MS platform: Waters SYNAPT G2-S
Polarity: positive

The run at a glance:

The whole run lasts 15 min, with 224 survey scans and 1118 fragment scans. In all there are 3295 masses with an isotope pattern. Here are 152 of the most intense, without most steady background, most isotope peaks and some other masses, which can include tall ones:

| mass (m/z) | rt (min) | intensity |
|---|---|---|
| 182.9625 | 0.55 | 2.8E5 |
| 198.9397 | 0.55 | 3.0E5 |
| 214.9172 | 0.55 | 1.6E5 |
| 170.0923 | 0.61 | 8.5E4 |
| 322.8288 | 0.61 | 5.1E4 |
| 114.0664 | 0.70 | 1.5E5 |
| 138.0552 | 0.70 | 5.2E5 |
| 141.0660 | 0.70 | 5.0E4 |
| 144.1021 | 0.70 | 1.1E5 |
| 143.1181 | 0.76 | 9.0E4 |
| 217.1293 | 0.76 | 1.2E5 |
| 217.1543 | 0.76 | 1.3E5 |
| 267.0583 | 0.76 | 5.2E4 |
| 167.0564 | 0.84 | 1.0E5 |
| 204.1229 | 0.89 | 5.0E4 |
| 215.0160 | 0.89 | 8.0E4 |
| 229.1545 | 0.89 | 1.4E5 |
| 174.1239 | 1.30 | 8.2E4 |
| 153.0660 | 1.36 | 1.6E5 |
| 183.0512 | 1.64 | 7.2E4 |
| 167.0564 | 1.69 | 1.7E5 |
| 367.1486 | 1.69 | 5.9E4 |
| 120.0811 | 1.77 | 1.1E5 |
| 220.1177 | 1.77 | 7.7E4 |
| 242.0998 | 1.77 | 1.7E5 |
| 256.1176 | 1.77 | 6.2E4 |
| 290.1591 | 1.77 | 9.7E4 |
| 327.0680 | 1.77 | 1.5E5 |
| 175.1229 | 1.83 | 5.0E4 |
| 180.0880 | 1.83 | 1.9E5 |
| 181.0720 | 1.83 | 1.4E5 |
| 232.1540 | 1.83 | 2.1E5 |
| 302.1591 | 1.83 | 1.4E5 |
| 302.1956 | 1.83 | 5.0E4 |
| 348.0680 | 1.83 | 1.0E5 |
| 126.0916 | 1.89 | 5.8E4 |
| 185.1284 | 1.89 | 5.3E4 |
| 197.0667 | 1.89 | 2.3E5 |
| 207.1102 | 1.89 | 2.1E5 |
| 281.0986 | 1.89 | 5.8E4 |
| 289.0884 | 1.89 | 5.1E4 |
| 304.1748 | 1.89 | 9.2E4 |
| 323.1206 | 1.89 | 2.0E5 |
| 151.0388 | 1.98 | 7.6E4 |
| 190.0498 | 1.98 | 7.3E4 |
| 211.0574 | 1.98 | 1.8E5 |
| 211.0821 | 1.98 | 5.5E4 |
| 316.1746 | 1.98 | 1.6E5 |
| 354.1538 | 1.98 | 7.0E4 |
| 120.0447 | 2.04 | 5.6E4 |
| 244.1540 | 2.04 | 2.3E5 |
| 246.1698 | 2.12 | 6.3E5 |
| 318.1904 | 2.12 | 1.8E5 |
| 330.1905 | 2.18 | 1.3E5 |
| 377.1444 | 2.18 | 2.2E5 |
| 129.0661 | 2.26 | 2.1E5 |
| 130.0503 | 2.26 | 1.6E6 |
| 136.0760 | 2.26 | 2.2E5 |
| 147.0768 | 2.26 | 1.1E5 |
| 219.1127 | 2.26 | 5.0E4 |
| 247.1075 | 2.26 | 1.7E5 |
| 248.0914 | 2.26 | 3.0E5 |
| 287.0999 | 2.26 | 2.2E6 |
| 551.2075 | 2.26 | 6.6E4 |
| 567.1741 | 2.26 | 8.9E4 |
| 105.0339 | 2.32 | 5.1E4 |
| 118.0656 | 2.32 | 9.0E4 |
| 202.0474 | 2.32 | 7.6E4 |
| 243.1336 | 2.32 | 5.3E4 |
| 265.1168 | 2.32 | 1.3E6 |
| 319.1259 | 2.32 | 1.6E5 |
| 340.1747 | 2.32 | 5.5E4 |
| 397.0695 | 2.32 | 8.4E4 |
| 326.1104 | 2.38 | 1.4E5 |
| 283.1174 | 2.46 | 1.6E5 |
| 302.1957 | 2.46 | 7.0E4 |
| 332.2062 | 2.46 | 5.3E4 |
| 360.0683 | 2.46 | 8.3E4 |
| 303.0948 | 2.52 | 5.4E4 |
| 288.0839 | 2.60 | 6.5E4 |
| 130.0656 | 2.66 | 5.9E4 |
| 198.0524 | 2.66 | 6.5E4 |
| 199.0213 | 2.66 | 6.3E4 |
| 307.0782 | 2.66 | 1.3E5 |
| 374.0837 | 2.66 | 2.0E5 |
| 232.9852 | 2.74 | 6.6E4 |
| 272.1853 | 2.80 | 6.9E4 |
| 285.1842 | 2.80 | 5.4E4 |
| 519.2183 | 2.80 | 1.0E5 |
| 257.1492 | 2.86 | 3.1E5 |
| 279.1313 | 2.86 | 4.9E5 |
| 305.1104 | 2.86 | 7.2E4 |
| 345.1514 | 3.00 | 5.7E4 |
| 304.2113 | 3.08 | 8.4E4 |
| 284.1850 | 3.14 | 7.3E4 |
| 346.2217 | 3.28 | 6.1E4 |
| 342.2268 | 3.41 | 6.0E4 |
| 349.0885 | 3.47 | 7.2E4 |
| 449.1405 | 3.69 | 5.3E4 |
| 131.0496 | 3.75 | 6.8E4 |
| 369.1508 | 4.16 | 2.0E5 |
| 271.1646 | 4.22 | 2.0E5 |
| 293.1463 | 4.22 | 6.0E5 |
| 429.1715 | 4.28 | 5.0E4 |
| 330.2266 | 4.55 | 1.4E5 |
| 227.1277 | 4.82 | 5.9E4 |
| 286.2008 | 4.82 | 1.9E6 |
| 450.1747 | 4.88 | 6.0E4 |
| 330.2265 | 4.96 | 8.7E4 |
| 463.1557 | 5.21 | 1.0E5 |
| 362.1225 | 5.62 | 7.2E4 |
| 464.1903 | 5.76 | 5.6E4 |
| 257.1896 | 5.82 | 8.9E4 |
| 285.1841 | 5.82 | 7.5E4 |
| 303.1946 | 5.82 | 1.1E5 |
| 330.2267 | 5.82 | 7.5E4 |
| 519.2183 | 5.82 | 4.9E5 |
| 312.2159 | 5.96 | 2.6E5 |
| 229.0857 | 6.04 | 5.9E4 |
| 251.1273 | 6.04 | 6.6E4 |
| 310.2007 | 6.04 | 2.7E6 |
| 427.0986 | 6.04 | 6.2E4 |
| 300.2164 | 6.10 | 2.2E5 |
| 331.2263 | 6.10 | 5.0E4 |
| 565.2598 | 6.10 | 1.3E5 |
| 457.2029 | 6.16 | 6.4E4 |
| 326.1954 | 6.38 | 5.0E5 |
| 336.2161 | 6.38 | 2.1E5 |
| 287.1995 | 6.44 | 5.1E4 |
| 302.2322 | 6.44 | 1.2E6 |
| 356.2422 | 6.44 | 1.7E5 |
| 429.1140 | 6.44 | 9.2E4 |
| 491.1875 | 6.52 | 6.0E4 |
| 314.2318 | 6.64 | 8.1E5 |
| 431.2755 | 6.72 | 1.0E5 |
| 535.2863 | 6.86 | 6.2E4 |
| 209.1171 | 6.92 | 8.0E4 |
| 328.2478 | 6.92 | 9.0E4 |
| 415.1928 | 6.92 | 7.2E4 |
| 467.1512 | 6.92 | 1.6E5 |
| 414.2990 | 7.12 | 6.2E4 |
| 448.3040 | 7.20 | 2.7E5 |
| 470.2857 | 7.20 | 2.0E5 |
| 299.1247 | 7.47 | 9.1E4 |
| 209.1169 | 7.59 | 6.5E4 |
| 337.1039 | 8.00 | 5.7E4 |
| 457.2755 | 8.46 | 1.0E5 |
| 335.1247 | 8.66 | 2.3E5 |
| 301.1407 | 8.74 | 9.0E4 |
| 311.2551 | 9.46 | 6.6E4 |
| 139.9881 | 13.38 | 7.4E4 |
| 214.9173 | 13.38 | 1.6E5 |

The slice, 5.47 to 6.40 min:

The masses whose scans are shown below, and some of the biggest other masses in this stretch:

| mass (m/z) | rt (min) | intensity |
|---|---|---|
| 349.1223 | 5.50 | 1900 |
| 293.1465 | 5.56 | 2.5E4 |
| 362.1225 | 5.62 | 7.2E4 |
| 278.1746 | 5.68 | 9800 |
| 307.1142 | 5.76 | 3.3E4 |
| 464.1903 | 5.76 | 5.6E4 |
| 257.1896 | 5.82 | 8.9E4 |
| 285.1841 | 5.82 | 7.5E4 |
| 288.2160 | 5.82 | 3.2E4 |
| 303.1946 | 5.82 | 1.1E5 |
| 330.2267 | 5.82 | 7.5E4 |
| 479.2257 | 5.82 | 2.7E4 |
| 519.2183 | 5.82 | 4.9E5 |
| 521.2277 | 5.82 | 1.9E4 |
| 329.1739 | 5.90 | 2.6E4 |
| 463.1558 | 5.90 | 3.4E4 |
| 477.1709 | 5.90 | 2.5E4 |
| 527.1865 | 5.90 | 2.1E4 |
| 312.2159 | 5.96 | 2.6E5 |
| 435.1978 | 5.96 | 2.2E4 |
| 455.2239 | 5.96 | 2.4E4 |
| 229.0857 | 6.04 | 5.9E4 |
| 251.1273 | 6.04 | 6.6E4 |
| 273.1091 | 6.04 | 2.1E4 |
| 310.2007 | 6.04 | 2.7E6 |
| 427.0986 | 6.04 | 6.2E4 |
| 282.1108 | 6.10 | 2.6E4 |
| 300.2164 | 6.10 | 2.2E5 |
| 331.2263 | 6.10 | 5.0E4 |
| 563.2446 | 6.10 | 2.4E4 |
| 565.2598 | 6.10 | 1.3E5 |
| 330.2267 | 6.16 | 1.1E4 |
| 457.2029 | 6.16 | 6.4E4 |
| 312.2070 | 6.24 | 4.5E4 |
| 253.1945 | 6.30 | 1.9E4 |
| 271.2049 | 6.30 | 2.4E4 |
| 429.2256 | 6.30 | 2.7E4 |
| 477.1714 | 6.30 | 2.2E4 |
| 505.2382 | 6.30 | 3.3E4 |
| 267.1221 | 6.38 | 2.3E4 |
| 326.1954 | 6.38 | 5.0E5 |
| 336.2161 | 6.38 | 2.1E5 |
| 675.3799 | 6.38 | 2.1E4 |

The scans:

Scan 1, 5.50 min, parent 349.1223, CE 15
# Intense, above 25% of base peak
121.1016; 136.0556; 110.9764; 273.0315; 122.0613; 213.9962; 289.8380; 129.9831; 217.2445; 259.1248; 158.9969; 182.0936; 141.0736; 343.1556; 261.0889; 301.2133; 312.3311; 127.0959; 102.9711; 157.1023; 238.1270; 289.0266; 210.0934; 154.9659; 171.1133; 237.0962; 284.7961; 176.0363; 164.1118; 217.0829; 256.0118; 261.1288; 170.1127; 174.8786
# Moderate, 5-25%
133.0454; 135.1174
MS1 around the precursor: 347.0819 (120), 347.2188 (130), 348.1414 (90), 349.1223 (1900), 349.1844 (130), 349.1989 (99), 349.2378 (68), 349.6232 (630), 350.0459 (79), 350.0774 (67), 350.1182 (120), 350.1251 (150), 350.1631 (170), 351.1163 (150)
Low-mass fragments fit 157.1023 C12H13+, 135.1174 C10H15+, 122.0613 C7H8NO+, 121.1016 C9H13+.

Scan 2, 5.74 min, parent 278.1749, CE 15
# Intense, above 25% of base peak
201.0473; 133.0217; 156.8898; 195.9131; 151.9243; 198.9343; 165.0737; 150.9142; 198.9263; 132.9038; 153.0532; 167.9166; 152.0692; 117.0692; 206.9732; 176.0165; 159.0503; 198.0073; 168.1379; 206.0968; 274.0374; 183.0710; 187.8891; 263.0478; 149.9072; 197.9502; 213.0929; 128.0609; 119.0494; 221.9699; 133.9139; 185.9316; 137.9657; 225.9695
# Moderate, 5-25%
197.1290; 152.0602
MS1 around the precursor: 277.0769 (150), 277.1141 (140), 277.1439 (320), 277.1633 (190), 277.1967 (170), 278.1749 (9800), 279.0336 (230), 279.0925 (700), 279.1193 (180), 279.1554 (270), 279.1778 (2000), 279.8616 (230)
Best ion formula, uncertain: C16H24NO3+. Some main peaks are unassigned, so the spectrum may be mixed.

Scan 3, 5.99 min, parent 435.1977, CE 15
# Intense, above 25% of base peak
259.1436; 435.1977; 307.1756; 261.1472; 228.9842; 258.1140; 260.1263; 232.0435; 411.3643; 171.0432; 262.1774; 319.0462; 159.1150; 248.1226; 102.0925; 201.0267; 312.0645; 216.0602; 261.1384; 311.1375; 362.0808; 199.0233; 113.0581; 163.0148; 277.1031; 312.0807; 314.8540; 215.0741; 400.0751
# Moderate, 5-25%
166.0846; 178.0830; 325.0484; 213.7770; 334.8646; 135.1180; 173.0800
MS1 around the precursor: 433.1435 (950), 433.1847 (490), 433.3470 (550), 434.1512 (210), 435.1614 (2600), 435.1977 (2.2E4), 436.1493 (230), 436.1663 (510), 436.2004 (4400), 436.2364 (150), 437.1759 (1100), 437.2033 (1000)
Low-mass fragments fit 135.1180 C10H15+, 102.0925 C5H12NO+. Ranked ion formulas (unconfirmed): C18H31N2O10+ 0.15.

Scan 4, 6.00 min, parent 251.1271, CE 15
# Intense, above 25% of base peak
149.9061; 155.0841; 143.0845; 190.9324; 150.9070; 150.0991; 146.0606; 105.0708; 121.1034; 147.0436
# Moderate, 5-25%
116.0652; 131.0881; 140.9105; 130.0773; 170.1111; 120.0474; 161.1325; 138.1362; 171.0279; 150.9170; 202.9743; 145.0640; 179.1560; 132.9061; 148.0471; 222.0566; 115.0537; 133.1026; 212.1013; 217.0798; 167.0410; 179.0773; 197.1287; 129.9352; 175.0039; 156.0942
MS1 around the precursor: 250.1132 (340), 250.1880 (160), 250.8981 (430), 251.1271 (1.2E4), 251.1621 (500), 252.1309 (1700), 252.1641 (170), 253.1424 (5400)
Mass differences fit C6H10O4 to 105.0708. Best ion formula, uncertain: C14H19O4+. Some main peaks are unassigned, so the spectrum may be mixed.

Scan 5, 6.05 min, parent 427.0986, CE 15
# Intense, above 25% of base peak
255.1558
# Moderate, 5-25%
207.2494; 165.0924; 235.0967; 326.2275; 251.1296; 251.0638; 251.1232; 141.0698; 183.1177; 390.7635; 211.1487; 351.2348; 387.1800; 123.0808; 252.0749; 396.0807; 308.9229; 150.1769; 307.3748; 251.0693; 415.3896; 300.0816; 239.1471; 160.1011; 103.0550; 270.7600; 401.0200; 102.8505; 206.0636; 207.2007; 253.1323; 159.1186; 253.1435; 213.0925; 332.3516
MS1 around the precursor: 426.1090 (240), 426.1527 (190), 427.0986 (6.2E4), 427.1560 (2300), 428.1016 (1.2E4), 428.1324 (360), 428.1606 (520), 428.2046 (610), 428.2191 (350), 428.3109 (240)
Low-mass fragments fit 141.0698 C11H9+, 103.0550 C8H7+.

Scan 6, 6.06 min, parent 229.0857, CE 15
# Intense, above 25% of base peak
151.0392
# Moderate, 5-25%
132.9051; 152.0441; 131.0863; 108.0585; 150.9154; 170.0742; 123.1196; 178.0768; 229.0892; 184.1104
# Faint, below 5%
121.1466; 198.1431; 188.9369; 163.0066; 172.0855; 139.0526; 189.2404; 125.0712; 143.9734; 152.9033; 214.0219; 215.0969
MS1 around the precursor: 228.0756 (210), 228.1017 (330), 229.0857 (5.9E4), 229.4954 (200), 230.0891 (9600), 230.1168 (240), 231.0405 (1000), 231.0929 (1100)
Fragment formulas: 151.0392 C8H7O3+, 131.0863 C10H11+. The ion is C14H13O3+. Estimated probability 0.98.

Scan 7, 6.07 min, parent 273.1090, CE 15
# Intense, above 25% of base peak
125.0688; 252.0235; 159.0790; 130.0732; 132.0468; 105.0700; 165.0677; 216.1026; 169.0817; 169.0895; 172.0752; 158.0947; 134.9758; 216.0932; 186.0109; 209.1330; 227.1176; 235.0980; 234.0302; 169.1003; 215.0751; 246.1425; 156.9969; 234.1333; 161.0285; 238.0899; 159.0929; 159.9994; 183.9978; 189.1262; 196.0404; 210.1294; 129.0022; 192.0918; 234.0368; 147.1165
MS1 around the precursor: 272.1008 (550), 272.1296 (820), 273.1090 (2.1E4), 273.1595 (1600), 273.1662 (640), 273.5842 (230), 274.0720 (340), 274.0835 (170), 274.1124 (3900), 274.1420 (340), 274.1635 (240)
Best ion formula, uncertain: C14H18NaO4+. This ion alone may not settle the call. Some main peaks are unassigned, so the spectrum may be mixed.

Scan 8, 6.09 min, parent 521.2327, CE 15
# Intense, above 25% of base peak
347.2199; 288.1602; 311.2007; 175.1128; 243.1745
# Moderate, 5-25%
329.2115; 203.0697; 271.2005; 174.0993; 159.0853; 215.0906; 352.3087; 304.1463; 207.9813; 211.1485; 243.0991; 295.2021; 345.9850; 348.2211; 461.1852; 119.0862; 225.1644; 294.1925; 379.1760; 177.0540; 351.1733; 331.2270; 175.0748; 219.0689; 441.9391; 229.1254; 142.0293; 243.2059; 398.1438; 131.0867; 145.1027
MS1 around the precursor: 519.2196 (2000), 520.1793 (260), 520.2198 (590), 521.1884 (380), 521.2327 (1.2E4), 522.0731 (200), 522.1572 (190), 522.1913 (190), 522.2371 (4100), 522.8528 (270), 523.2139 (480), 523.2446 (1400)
Low-mass fragments fit 131.0867 C10H11+, 119.0862 C9H11+.

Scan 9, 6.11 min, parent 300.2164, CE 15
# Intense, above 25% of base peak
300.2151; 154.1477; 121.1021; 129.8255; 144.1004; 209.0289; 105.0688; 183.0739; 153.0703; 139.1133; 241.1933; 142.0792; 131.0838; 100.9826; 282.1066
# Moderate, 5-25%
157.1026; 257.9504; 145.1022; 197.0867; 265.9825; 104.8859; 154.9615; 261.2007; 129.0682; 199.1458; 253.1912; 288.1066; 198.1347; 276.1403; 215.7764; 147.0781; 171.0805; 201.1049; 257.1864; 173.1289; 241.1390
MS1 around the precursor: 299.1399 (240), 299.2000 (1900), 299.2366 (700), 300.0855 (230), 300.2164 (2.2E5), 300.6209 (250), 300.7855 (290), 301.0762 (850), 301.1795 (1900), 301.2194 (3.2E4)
The ion is C16H30NO4+. This scan alone may not settle the call. Some main peaks are unassigned, so the spectrum may be mixed.

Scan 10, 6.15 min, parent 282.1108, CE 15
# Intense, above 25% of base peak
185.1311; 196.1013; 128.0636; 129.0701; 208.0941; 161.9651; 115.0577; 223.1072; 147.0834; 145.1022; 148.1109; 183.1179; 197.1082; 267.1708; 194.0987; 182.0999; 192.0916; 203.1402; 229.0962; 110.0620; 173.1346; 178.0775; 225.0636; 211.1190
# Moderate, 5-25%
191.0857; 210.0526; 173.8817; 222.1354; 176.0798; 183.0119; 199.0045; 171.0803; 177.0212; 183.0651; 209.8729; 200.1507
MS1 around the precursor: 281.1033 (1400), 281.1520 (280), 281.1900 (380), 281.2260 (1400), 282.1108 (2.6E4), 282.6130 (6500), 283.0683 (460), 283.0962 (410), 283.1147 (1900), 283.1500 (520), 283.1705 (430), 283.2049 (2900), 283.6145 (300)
Low-mass fragments fit 145.1022 C11H13+, 129.0701 C10H9+.

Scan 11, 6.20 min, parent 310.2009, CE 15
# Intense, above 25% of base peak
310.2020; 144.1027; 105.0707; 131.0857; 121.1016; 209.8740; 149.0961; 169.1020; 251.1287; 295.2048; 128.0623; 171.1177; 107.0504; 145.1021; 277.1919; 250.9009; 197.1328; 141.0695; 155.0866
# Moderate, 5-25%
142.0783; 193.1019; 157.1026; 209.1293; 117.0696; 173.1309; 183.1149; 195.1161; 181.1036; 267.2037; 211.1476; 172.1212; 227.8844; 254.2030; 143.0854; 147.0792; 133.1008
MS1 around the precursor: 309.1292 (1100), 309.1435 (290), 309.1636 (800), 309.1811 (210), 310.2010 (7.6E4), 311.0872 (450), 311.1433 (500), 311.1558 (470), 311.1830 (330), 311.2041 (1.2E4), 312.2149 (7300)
Mass differences fit C3H9N to 251.1287. Best ion formula, uncertain: C17H28NO4+. Estimated probability 0.83.

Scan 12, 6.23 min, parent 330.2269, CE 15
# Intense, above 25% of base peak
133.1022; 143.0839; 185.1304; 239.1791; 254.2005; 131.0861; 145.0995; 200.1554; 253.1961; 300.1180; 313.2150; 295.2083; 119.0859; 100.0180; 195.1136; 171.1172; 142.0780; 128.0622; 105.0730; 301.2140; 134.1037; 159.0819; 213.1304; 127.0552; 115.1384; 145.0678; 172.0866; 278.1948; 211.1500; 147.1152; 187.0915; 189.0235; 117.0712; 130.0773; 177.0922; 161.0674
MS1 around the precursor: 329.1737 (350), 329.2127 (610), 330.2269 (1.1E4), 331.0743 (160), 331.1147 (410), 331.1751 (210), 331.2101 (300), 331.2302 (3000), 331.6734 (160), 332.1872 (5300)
Best ion formula, uncertain: C17H32NO5+. This ion alone may not settle the call. Some main peaks are unassigned, so the spectrum may be mixed.

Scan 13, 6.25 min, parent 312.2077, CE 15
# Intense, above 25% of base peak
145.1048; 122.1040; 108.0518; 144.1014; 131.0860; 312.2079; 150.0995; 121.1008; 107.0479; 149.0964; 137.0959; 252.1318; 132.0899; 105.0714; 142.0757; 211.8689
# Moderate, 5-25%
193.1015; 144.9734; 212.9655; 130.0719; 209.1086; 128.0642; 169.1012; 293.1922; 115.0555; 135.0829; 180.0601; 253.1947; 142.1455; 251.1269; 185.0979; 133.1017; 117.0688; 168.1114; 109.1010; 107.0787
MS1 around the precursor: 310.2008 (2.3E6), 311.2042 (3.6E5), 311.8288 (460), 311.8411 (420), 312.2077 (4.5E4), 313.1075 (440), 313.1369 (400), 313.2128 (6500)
Low-mass fragments fit 133.1017 C10H13+, 131.0860 C10H11+, 115.0555 C9H7+.

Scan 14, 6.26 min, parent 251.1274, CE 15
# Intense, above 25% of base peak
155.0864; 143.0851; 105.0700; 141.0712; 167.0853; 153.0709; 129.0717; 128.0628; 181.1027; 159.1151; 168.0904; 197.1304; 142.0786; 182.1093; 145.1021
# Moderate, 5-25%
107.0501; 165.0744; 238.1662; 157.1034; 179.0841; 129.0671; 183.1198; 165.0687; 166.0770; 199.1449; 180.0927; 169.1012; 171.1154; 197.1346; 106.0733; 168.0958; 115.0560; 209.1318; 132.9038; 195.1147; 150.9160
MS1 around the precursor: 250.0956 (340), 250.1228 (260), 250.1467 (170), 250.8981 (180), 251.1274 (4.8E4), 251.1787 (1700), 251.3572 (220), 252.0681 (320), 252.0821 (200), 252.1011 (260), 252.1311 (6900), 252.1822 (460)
Comes out with scan 11, whose fragments include this mass, so it may be a piece formed before the scan. Going by this scan only: Mass differences fit C6H10O4 to 105.0700. Best ion formula, uncertain: C14H19O4+. Estimated probability 0.53.

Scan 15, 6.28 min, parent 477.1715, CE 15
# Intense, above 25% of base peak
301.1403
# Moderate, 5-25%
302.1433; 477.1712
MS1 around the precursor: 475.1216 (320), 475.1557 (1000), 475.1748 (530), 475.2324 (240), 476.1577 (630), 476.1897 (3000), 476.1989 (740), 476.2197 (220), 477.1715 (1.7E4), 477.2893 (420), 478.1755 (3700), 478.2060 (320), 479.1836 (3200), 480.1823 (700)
Mass differences fit C6H8O6 to 301.1403. [M+Na]+ of C22H30O10; a weak lead is alpha-CEHC glucuronide, Cc1c(C)c2c(c(C)c1OC1OC(C(=O)O)C(O)C(O)C1O)CCC(C)(CCC(=O)O)O2 or something close to it. Estimated probability 0.57. Likely class: Organooxygen compounds.
Structure candidates for C22H30O10 [M+Na]+, most likely first: alpha-CEHC glucuronide, Cc1c(C)c2c(c(C)c1OC1OC(C(=O)O)C(O)C(O)C1O)CCC(C)(CCC(=O)O)O2 (21%); other (79%)

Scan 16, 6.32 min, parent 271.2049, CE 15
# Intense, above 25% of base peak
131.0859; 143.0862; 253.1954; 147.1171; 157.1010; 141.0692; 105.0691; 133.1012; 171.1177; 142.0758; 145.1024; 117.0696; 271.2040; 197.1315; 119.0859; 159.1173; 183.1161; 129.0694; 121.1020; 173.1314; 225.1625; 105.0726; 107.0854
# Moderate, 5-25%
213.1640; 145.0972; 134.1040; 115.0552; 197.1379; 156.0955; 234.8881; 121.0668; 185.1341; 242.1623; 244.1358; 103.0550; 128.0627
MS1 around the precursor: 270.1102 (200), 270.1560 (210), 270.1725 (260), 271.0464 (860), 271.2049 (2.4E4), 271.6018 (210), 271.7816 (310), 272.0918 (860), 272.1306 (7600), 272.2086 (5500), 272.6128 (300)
The ion is C19H27O+. Estimated probability 1.00.

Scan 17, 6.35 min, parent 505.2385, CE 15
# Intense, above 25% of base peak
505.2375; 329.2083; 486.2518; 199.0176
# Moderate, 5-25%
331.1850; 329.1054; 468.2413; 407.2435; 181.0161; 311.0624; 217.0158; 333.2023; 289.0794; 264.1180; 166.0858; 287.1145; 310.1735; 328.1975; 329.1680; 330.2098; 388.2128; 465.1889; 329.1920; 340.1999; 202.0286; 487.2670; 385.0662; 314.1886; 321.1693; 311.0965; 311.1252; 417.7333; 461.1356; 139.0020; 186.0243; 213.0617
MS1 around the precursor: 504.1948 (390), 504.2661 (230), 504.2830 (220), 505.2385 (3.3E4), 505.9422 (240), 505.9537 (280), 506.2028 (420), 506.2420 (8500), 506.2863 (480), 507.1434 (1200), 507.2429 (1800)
Mass differences fit C6H8O6 to 329.2083. The ion is C25H38NaO9+. This scan alone may not settle the call.

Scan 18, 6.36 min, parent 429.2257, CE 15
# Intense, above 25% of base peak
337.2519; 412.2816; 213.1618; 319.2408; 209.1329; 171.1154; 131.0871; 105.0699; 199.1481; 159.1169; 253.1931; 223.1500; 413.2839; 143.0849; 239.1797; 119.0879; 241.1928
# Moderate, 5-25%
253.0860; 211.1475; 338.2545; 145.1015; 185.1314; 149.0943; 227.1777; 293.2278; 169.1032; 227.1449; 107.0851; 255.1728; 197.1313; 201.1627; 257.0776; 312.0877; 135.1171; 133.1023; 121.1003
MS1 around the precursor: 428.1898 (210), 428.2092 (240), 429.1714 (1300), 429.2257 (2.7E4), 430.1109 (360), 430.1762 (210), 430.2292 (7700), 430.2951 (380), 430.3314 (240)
Mass differences fit C6H8O6 to 253.1931. Best ion formula, uncertain: C25H33O6+. This scan alone may not settle the call. Estimated probability 0.78.

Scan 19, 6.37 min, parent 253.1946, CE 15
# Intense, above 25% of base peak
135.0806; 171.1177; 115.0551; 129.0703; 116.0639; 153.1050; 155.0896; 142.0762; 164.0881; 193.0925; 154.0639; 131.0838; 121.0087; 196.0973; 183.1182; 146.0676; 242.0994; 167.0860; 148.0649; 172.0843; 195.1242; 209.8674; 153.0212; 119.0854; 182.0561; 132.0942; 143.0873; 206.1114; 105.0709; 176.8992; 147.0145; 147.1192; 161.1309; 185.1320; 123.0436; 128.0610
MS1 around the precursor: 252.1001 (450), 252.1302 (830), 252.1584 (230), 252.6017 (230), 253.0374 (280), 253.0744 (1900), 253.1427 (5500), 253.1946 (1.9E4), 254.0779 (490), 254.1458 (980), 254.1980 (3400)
Appears at about the same time as scan 16, which has this ion among its fragments, so it may be a piece broken off in the ion source. Going by this scan only: Mass differences fit C5H8 to 185.1320. Best ion formula, uncertain: C19H25+. This ion alone may not settle the call. Some main peaks are unassigned, so the spectrum may be mixed.

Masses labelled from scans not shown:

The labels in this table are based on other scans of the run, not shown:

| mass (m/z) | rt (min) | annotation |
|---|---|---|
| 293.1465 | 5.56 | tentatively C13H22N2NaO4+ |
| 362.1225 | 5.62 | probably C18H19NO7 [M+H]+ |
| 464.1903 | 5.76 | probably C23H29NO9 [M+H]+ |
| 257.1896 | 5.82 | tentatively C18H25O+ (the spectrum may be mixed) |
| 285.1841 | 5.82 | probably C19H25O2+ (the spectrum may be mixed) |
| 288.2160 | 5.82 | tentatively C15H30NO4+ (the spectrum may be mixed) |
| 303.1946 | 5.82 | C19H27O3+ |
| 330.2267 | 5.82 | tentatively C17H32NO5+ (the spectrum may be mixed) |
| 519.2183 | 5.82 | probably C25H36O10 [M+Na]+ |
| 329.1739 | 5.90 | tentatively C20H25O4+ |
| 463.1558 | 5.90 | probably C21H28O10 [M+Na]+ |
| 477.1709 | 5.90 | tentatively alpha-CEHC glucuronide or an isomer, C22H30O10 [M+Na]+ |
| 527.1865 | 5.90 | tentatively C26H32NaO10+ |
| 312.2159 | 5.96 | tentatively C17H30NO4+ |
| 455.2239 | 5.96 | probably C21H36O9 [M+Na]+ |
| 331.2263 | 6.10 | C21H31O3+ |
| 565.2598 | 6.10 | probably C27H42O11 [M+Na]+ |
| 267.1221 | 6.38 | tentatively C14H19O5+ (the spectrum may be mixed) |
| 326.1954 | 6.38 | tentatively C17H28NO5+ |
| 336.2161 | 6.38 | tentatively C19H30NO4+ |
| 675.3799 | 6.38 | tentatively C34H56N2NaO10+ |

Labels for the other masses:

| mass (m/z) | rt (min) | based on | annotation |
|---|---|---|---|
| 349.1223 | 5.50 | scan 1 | unassigned |
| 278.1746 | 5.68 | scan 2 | tentatively C16H24NO3+ (the spectrum may be mixed) |
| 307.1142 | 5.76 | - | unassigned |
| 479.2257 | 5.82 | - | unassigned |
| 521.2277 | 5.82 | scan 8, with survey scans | probably an isotope peak of 519.2183 |
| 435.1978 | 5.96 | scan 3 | unassigned |
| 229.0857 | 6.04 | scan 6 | C14H13O3+ |
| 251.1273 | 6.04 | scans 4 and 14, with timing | C14H19O4+, probably an in-source fragment of the molecule that gives 310.2007 (tentatively C17H28NO4+) |
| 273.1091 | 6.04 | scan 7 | tentatively C14H18NaO4+ (the spectrum may be mixed) |
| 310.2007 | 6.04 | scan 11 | tentatively C17H28NO4+ |
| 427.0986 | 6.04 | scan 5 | unassigned |
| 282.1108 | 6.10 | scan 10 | unassigned |
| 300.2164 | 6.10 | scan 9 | probably C16H30NO4+ (the spectrum may be mixed) |
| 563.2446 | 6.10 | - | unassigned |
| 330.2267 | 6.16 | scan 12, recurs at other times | tentatively C17H32NO5+ (the spectrum may be mixed) (perhaps background, or a peak's tail) |
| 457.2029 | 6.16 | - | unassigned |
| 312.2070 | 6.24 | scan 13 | unassigned |
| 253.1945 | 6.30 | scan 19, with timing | C19H25+, probably an in-source fragment of the molecule that gives 271.2049 (C19H27O+) |
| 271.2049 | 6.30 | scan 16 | C19H27O+ |
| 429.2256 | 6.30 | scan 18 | tentatively C25H33O6+ |
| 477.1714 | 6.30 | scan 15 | tentatively alpha-CEHC glucuronide or an isomer, C22H30O10 [M+Na]+ |
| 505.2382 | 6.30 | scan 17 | probably C25H38NaO9+ |